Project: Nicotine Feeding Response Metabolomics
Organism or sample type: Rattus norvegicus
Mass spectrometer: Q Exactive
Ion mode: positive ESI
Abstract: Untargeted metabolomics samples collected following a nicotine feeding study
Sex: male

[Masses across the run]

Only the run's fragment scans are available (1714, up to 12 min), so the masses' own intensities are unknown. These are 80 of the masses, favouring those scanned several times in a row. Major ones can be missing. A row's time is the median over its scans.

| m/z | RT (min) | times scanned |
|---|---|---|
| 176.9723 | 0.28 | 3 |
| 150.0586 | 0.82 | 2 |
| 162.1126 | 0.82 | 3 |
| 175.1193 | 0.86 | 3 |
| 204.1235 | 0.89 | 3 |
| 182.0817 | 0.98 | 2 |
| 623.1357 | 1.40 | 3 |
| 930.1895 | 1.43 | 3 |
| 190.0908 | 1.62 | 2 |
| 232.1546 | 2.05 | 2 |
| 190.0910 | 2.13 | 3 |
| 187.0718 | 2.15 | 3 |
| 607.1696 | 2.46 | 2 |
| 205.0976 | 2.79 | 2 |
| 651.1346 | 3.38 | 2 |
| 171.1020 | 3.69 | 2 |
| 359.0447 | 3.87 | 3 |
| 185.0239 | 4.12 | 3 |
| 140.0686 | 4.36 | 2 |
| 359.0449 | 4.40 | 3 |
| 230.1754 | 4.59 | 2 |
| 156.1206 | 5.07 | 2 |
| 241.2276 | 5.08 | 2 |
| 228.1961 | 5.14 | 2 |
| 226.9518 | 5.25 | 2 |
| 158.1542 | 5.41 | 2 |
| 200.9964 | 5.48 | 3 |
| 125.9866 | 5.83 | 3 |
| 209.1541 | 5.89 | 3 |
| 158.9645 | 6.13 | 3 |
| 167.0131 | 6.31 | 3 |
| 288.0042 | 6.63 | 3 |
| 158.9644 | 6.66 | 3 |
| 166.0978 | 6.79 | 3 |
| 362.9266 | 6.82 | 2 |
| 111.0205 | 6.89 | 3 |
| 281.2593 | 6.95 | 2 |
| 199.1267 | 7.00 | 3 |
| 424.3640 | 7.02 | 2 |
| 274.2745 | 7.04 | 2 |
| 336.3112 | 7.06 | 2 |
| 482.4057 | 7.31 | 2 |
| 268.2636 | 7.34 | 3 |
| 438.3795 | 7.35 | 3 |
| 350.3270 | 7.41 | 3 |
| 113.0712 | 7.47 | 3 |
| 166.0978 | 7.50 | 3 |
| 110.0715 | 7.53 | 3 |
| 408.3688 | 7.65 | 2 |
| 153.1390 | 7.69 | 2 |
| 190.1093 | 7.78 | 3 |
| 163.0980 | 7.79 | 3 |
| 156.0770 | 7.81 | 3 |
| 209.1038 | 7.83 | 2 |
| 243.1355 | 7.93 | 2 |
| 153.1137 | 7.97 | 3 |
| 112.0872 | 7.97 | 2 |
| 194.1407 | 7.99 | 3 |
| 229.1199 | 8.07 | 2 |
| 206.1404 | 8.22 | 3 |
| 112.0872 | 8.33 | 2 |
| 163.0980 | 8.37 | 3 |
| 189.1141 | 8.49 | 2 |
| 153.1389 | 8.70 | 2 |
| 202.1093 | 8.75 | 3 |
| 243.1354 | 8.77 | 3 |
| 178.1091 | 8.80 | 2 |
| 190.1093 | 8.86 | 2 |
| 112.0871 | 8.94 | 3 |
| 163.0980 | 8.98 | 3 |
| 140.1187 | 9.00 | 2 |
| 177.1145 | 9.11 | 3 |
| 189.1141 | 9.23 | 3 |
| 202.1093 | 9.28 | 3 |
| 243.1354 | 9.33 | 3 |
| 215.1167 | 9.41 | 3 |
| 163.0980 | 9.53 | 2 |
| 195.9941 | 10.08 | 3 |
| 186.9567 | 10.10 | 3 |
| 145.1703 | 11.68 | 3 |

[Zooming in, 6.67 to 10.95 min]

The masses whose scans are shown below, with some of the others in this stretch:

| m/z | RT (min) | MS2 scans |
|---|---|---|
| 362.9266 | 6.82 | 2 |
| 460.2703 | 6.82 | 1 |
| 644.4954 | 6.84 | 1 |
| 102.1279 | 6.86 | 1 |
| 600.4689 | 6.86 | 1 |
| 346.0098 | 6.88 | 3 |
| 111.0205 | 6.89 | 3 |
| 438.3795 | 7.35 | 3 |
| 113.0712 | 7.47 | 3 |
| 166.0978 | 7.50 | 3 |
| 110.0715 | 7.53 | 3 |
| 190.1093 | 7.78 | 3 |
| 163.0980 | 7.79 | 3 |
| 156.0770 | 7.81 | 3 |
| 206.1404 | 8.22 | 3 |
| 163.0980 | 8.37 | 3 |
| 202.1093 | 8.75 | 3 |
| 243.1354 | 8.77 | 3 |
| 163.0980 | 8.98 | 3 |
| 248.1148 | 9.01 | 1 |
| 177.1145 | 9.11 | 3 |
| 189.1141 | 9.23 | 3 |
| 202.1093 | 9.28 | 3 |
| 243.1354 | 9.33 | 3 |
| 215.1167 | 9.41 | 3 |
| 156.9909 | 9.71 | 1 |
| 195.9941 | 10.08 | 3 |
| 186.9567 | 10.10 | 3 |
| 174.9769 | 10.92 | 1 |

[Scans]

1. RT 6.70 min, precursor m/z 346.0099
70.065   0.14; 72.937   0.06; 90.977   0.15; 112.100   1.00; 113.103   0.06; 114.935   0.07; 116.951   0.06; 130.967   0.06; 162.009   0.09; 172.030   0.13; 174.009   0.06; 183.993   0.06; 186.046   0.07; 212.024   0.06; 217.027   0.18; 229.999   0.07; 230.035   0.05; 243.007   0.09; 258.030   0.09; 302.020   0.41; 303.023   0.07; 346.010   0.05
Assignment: Mass differences fit CO2 to 302.020. Fragments with one fitting formula: 70.065 C4H8N+.

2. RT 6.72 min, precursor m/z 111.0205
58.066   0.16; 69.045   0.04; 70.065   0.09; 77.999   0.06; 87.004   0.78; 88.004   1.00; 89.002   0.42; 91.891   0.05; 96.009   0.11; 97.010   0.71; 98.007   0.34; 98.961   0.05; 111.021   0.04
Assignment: Unassigned.

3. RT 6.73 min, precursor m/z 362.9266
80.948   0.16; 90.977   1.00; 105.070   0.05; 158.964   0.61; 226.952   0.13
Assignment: Reads as salt cluster ion.

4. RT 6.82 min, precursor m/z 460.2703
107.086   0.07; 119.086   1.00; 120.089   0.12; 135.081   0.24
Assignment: Fragments with one fitting formula: 135.081 C9H11O+, 119.086 C9H11+, 107.086 C8H11+.

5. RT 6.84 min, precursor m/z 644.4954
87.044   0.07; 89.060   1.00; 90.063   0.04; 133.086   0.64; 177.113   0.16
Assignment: C32H70NO11+; most likely C32H66O11 as [M+NH4]+. No structure assigned. Likely class: Organooxygen compounds.
Structure candidates for C32H66O11 [M+NH4]+, most likely first:
  0.37 CCCCCCCCCCCCOCCOCCOCCOCCOCCOCCOCCOCCOCCOCCO
  0.06 CC(C)CC(C)CC(CC(C)C)OCCOCCOCCOCCOCCOCCOCCOCCOCCOCCO
  0.04 CCCCCCCCCCC(C)OCCOCCOCCOCCOCCOCCOCCOCCOCCOCCO (in silico)
  0.53 something else
Peaks:
  m/z 177.113 C8H17O4+
  m/z 133.086 C6H13O3+
  m/z 89.060 C4H9O2+
  m/z 87.044 C4H7O2+

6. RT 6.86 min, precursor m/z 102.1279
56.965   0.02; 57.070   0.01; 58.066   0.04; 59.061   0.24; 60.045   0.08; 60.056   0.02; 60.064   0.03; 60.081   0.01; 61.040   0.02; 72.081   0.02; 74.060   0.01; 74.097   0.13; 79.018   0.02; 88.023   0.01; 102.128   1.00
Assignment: Ion formula C6H16N+; adduct and structure open.

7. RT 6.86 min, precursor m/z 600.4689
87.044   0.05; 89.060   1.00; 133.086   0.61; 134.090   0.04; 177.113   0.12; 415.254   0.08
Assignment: [M+NH4]+ of C30H62O10; probably Polidocanol, CCCCCCCCCCCCOCCOCCOCCOCCOCCOCCOCCOCCOCCO or a near isomer.
Peaks:
  m/z 415.254 C18H39O10+ loss of C12H27N
  m/z 177.113 C8H17O4+
  m/z 133.086 C6H13O3+
  m/z 89.060 C4H9O2+
  m/z 87.044 C4H7O2+

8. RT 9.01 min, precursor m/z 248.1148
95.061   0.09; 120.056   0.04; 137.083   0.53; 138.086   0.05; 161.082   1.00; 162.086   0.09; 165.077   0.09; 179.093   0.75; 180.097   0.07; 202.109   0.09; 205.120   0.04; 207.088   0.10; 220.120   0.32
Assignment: Ion formula probably C11H14N5O2+.
Peaks:
  m/z 220.120 C10H14N5O+ loss of CO
  m/z 207.088 C9H11N4O2+ loss of C2H3N
  m/z 202.109 C10H12N5+ loss of CH2O2
  m/z 179.093 C8H11N4O+ loss of C3H3NO
  m/z 165.077 C7H9N4O+ loss of C4H5NO
  m/z 161.082 C8H9N4+ loss of C3H5NO2
  m/z 137.083 C6H9N4+ loss of C5H5NO2
  m/z 120.056 C6H6N3+ loss of C5H8N2O2
  m/z 95.061 C5H7N2+ loss of C6H7N3O2

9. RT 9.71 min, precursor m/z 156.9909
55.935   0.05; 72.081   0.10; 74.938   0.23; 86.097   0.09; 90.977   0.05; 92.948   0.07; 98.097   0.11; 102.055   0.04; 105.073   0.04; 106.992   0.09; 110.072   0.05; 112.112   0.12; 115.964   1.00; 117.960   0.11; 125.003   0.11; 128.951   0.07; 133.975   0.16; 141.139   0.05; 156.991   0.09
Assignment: Unknown.

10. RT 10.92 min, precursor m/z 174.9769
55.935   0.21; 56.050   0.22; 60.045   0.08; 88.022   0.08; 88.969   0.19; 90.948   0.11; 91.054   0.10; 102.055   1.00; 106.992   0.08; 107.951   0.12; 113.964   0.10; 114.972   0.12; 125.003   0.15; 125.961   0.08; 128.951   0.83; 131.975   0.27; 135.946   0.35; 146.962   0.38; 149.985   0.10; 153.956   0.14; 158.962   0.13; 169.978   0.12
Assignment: Reads as inorganic or metal-containing ion.

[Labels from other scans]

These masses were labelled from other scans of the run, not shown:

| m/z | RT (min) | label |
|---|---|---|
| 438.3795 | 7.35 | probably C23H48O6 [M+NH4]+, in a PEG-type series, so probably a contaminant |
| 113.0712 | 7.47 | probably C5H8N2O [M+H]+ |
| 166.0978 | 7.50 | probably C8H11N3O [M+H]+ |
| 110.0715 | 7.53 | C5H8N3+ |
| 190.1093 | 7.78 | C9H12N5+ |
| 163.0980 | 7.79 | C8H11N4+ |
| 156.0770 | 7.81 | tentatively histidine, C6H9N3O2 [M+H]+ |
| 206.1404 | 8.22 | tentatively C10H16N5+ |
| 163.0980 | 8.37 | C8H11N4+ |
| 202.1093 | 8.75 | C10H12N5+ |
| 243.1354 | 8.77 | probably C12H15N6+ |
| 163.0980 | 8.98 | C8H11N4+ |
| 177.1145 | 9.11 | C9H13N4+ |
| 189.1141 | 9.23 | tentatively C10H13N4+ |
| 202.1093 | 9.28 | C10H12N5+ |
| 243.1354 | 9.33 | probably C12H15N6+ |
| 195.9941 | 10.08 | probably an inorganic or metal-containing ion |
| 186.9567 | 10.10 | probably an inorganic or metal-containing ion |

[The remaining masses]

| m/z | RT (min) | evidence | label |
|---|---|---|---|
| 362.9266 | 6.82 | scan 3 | probably a salt cluster ion |
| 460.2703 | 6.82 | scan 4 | not assigned |
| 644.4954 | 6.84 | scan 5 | probably C32H66O11 [M+NH4]+, in a PEG-type series, so probably a contaminant |
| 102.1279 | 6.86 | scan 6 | probably C6H16N+ |
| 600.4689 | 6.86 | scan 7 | likely Polidocanol or an isomer, C30H62O10 [M+NH4]+, usually a lab contaminant |
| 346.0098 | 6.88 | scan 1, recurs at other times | not assigned (perhaps background, or a peak's tail) |
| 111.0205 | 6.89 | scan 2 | not assigned |
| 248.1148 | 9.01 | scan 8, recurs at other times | tentatively C11H14N5O2+ (perhaps background, or a peak's tail) |
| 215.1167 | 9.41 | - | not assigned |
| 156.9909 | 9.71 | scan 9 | not assigned |
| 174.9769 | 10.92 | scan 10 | probably an inorganic or metal-containing ion |